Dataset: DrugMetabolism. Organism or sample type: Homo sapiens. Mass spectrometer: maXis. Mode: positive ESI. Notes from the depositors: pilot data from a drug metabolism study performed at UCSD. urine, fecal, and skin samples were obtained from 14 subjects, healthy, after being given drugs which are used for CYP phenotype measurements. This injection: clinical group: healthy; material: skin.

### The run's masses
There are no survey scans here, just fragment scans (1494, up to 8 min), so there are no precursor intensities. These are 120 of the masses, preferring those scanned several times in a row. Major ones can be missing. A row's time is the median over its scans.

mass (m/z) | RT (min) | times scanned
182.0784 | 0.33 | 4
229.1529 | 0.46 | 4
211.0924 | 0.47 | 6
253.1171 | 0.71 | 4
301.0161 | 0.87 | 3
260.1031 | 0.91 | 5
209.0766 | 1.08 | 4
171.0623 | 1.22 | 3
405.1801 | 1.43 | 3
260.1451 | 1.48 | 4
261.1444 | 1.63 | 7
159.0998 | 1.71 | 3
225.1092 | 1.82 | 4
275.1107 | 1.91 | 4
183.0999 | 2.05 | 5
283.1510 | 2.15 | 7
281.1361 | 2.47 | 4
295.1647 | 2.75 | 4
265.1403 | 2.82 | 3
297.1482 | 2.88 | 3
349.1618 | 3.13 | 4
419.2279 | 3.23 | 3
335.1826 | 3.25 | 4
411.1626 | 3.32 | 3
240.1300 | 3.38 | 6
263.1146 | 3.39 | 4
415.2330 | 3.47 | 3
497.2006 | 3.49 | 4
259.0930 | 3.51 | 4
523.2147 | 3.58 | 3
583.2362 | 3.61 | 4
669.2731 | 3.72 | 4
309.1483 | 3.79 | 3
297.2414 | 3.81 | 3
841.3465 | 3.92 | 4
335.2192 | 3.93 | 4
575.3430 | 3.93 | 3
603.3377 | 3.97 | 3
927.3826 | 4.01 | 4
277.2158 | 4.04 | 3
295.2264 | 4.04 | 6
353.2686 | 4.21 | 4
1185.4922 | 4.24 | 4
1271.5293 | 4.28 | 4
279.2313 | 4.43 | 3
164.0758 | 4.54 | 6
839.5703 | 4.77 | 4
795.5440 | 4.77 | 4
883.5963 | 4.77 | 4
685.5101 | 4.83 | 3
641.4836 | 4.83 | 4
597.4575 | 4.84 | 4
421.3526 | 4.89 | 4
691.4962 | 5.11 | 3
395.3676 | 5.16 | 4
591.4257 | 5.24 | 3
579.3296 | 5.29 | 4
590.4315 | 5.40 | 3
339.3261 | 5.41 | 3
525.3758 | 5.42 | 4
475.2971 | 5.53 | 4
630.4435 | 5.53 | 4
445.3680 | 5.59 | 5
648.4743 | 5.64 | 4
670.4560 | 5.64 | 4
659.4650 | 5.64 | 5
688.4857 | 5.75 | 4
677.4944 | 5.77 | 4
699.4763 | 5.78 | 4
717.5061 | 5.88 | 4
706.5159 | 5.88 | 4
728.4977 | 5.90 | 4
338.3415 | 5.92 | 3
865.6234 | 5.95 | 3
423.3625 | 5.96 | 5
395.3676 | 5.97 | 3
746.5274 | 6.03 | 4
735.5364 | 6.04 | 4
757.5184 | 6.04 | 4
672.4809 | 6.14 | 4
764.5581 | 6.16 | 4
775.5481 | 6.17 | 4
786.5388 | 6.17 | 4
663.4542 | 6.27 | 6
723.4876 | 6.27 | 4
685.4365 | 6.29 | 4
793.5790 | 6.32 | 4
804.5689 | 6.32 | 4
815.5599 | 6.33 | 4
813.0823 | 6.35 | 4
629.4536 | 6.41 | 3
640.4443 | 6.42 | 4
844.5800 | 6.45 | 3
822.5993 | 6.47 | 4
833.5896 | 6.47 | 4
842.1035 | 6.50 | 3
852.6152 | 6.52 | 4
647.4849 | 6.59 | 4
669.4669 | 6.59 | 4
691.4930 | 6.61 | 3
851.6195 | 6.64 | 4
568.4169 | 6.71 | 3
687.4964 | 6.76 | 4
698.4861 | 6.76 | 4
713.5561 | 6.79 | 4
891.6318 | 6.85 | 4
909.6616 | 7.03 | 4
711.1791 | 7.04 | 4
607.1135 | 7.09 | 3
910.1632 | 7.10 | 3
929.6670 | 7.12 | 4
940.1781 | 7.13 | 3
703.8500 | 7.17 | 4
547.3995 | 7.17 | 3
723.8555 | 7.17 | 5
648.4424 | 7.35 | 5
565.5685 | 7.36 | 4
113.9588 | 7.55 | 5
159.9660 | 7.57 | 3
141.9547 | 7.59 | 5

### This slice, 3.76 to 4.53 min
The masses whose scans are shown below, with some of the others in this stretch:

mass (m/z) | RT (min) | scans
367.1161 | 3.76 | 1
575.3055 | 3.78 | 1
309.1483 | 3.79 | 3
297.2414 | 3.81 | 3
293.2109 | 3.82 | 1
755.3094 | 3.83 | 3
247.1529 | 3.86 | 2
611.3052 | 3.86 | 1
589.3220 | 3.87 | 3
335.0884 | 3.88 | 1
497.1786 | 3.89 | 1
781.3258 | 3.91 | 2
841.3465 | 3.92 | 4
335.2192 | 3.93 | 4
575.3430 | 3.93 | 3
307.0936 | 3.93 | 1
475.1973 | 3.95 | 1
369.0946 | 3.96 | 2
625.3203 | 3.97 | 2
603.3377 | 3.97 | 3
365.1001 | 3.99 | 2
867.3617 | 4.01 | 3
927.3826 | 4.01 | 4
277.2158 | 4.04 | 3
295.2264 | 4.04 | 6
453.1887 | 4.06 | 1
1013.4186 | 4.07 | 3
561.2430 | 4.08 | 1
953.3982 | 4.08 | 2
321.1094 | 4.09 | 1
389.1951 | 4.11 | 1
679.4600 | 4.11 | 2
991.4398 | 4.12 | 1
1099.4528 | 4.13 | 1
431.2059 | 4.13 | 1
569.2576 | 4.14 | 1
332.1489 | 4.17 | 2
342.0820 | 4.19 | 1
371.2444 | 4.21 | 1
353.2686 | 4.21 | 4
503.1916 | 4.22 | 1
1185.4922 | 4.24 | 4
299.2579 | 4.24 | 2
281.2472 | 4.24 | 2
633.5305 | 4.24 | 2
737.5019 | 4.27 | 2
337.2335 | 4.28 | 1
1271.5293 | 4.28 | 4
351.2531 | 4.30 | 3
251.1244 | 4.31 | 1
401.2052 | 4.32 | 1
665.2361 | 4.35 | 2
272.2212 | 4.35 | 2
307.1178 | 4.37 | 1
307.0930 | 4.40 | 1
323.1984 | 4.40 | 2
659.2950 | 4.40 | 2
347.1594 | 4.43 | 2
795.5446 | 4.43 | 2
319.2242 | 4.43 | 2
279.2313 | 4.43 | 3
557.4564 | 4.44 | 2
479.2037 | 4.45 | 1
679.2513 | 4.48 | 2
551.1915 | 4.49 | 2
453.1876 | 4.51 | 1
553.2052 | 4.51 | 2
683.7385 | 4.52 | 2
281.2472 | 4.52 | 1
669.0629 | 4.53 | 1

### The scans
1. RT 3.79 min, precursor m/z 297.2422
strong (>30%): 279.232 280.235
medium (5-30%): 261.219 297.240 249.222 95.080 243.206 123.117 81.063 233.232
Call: Ion formula C18H33O3+; adduct and structure open. (p = 0.97).
Fragment ions: 123.117 C9H15+; 249.222 C17H29O+ (CH4O2 lost); 261.219 C18H29O+ (2 H2O lost); 279.232 C18H31O2+ (H2O lost); 297.240 C18H33O3+ precursor

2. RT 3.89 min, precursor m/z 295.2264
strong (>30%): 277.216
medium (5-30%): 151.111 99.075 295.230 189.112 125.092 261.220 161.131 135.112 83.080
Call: Ion formula C18H31O3+; adduct and structure open. (p = 1.00).
Fragment ions: 151.111 C10H15O+; 161.131 C12H17+; 277.216 C18H29O2+ (H2O lost)

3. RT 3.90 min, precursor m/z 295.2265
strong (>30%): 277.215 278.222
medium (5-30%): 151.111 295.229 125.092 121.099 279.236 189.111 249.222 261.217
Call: Ion formula C18H31O3+; adduct and structure open. (p = 1.00).
Fragment ions: 151.111 C10H15O+; 249.222 C17H29O+ (CH2O2 lost); 277.215 C18H29O2+ (H2O lost); 295.229 C18H31O3+ precursor

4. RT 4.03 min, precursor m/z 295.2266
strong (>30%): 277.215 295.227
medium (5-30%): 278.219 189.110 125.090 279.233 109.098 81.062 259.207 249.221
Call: Ion formula C18H31O3+; adduct and structure open. (p = 1.00).
Fragment ions: 249.221 C17H29O+ (CH2O2 lost); 259.207 C18H27O+ (2 H2O lost); 277.215 C18H29O2+ (H2O lost); 295.227 C18H31O3+ precursor

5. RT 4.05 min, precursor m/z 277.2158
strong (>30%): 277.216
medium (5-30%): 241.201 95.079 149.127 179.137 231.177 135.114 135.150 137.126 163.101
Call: Ion formula C18H29O2+; adduct and structure open. A better scan would help confirm this.

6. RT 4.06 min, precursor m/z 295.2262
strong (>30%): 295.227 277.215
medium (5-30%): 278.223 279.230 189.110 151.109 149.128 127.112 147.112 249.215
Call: Ion formula C18H31O3+; adduct and structure open. (p = 0.99).
Fragment ions: 127.112 C8H15O+; 277.215 C18H29O2+ (H2O lost); 295.227 C18H31O3+ precursor

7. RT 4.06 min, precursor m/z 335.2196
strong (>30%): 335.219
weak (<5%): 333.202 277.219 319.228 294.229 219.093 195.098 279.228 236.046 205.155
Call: Best ion formula, uncertain: C18H32NaO4+. A better scan would help confirm this.

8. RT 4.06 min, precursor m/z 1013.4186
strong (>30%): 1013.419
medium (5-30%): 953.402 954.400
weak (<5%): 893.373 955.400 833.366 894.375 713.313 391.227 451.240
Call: Best ion formula, uncertain: C46H70NaO23+. A better scan would help confirm this. (p = 0.72).
Fragment ions: 955.400 C44H68NaO21+ (C2H2O2 lost); 1013.419 C46H70NaO23+ precursor

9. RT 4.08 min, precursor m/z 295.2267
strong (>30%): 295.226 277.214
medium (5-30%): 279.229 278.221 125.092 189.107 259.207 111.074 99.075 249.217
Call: Ion formula C18H31O3+; adduct and structure open.

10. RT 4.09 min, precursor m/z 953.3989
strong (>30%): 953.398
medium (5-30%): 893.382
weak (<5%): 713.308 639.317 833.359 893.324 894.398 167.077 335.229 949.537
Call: Best ion formula, uncertain: C44H66NaO21+. A better scan would help confirm this. (p = 0.79)

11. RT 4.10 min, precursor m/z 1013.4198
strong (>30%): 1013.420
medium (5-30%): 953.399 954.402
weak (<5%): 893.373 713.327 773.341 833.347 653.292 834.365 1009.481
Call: Best ion formula, uncertain: C46H70NaO23+. A better scan would help confirm this. (p = 0.72).
Fragment ions: 833.347 C40H58NaO17+; 1013.420 C46H70NaO23+ precursor

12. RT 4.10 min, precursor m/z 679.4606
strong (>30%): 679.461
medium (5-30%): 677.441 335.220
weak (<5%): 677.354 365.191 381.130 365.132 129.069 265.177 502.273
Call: Best ion formula, uncertain: C33H68NaO12+. Another ion of the same compound would help confirm this.

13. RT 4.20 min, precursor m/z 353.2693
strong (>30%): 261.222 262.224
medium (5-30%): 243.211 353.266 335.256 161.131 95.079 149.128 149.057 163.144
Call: Ion C21H37O4+, likely [M+H]+ of C21H36O4; structure open. A better scan would help confirm this. (p = 0.77).
Fragment ions: 161.131 C12H17+; 243.211 C18H27+; 261.222 C18H29O+ (C3H8O3 lost); 335.256 C21H35O3+ (H2O lost); 353.266 C21H37O4+ precursor

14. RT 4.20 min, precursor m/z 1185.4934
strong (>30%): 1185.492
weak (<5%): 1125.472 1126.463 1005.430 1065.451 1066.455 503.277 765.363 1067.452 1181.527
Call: Neutral losses: C2H4O2 to 1125.472, C6H12O6 to 1005.430.

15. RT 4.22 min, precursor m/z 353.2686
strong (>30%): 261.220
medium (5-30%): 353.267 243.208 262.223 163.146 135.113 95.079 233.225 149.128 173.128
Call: Ion C21H37O4+, likely [M+H]+ of C21H36O4; structure open. A better scan would help confirm this. (p = 0.84).
Fragment ions: 163.146 C12H19+; 233.225 C17H29+; 243.208 C18H27+; 261.220 C18H29O+ (C3H8O3 lost); 353.267 C21H37O4+ precursor

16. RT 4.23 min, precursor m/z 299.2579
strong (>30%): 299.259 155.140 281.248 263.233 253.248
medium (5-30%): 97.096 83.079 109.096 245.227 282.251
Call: Ion formula C18H35O3+; adduct and structure open. A better scan would help confirm this.

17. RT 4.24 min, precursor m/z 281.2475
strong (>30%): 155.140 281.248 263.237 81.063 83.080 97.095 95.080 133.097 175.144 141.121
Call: Ion formula C18H33O2+; adduct and structure open. Much of the strong signal is not assigned to this ion.

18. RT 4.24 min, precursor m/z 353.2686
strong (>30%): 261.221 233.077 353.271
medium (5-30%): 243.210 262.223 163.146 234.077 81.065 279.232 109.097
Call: A weak lead: MG 18:3, C21H36O4, [M+H]+. (p = 0.70).
Fragment ions: 163.146 C12H19+; 243.210 C18H27+; 261.221 C18H29O+ (C3H8O3 lost); 279.232 C18H31O2+ (C3H6O2 lost); 353.271 C21H37O4+ precursor

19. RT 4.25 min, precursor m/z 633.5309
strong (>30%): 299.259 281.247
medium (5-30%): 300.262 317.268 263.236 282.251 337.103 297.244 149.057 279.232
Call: Ion formula C36H73O8+; adduct and structure open. (p = 1.00). Class: Fatty Acyls.
Fragment ions: 263.236 C18H31O+; 279.232 C18H31O2+; 281.247 C18H33O2+; 297.244 C18H33O3+; 299.259 C18H35O3+; 317.268 C18H37O4+

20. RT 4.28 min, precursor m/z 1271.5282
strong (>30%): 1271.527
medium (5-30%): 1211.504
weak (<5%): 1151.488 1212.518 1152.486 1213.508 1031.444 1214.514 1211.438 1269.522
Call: Neutral losses: C2H4O2 to 1211.504.

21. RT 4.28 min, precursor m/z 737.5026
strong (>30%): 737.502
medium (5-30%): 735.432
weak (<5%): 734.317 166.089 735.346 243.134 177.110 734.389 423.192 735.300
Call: Ion formula C36H74NaO13+; adduct and structure open. Another ion of the same compound would help confirm this.

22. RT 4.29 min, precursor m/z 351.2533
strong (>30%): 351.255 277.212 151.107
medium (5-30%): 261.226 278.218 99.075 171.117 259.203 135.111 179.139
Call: Best ion formula, uncertain: C21H35O4+.

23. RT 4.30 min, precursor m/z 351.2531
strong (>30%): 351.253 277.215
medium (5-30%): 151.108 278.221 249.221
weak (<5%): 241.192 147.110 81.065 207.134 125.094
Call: Ion formula C21H35O4+; adduct and structure open. (p = 0.92).
Fragment ions: 241.192 C18H25+; 249.221 C17H29O+; 277.215 C18H29O2+ (C3H6O2 lost); 351.253 C21H35O4+ precursor

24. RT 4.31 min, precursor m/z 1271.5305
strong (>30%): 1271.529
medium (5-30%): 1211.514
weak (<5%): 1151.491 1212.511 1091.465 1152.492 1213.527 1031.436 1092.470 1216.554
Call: Neutral losses: C2H4O2 to 1211.514, C6H12O6 to 1091.465.

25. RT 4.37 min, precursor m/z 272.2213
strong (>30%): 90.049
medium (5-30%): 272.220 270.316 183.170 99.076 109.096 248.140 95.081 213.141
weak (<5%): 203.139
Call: Ion formula C15H30NO3+; adduct and structure open. A better scan would help confirm this. Much of the strong signal is not assigned to this ion.

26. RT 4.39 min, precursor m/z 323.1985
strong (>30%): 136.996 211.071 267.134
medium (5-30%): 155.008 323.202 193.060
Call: Ion formula C15H32O5P+; adduct and structure open. (p = 0.92). Class: Organic phosphonic acids and derivatives.
Fragment ions: 155.008 C3H8O5P+; 193.060 C7H14O4P+; 211.071 C7H16O5P+; 267.134 C11H24O5P+ (C4H8 lost)

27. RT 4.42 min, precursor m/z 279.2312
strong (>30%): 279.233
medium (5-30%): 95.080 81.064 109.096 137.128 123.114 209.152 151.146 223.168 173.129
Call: Ion formula C18H31O2+; adduct and structure open. A better scan would help confirm this. Much of the strong signal is not assigned to this ion.

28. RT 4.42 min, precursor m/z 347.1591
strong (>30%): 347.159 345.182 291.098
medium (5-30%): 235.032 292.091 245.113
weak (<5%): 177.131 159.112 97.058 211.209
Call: Best ion formula, uncertain: C14H29NaO6P+. A better scan would help confirm this.

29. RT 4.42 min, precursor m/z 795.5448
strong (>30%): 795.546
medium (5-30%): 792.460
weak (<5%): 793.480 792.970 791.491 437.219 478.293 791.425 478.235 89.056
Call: Best ion formula, uncertain: C39H80NaO14+. Another ion of the same compound would help confirm this.

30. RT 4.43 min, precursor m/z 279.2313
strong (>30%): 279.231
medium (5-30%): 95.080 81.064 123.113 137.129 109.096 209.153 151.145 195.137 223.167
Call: Ion formula C18H31O2+; adduct and structure open.

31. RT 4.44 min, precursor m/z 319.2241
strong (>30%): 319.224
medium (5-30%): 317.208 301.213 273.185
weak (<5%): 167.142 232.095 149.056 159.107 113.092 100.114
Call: Best ion formula, uncertain: C20H31O3+. A better scan would help confirm this.

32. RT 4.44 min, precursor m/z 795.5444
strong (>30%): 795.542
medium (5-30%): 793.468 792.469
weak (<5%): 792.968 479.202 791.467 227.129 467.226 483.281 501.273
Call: Ion formula C39H80NaO14+; adduct and structure open. Another ion of the same compound would help confirm this.

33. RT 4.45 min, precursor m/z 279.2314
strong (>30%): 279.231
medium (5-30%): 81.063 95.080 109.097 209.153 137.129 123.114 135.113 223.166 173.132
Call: Ion formula C18H31O2+; adduct and structure open.

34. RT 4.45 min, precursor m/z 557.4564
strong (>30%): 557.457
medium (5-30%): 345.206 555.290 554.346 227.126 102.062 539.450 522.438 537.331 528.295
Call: Best ion formula, uncertain: C36H61O4+. A better scan would help confirm this.

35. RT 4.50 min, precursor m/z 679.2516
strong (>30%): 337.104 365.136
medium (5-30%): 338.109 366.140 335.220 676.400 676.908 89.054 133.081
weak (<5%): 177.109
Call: Best ion formula, uncertain: C38H40NaO10+. Another ion of the same compound would help confirm this. (p = 0.63)

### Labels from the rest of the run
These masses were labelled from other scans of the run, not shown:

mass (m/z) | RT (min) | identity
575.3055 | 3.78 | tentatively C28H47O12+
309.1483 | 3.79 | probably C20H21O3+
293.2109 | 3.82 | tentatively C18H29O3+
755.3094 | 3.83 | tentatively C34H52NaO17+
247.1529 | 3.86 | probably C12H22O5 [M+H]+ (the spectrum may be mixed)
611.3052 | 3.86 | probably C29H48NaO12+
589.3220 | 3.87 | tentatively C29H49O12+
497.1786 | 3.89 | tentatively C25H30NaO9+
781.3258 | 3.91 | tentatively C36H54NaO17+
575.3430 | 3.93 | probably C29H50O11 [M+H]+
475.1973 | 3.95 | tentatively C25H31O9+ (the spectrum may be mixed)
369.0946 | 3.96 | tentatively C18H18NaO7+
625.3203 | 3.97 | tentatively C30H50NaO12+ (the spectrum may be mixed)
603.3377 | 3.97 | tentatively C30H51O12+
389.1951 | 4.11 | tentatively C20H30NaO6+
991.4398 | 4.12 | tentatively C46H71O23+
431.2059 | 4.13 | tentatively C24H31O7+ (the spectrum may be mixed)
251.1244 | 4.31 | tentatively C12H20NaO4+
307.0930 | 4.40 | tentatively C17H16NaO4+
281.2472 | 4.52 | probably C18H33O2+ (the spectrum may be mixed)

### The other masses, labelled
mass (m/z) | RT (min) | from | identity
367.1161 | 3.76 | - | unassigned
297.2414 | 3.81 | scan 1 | C18H33O3+
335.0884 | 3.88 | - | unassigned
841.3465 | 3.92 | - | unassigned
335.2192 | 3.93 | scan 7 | tentatively C18H32NaO4+
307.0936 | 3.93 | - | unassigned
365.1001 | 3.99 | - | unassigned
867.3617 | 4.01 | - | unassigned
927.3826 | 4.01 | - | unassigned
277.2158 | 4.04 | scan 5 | probably C18H29O2+
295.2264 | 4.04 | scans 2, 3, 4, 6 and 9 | C18H31O3+
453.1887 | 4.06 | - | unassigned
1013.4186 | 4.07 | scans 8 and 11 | tentatively C46H70NaO23+
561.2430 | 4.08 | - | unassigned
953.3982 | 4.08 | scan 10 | tentatively C44H66NaO21+
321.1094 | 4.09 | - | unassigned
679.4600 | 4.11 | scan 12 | tentatively C33H68NaO12+
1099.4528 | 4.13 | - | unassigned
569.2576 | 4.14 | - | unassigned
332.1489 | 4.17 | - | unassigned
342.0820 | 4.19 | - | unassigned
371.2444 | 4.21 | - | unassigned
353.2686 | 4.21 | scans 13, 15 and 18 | tentatively MG 18:3, C21H36O4 [M+H]+
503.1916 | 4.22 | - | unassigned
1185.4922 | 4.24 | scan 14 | unassigned
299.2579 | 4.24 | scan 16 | probably C18H35O3+
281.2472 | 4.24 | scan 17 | probably C18H33O2+ (the spectrum may be mixed)
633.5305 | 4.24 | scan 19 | C36H73O8+
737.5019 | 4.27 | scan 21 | probably C36H74NaO13+
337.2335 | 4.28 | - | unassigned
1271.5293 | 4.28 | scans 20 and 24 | unassigned
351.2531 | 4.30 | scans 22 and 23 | tentatively C21H35O4+
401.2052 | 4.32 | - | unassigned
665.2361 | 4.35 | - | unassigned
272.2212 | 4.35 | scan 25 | probably C15H30NO3+ (the spectrum may be mixed)
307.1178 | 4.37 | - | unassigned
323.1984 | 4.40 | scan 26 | C15H32O5P+
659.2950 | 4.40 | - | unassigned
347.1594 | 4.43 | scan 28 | tentatively C14H29NaO6P+
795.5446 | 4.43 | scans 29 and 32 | tentatively C39H80NaO14+
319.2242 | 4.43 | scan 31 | tentatively C20H31O3+
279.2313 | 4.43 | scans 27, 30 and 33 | probably C18H31O2+ (the spectrum may be mixed)
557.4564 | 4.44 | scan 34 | tentatively C36H61O4+
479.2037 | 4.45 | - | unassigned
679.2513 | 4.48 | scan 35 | tentatively C38H40NaO10+
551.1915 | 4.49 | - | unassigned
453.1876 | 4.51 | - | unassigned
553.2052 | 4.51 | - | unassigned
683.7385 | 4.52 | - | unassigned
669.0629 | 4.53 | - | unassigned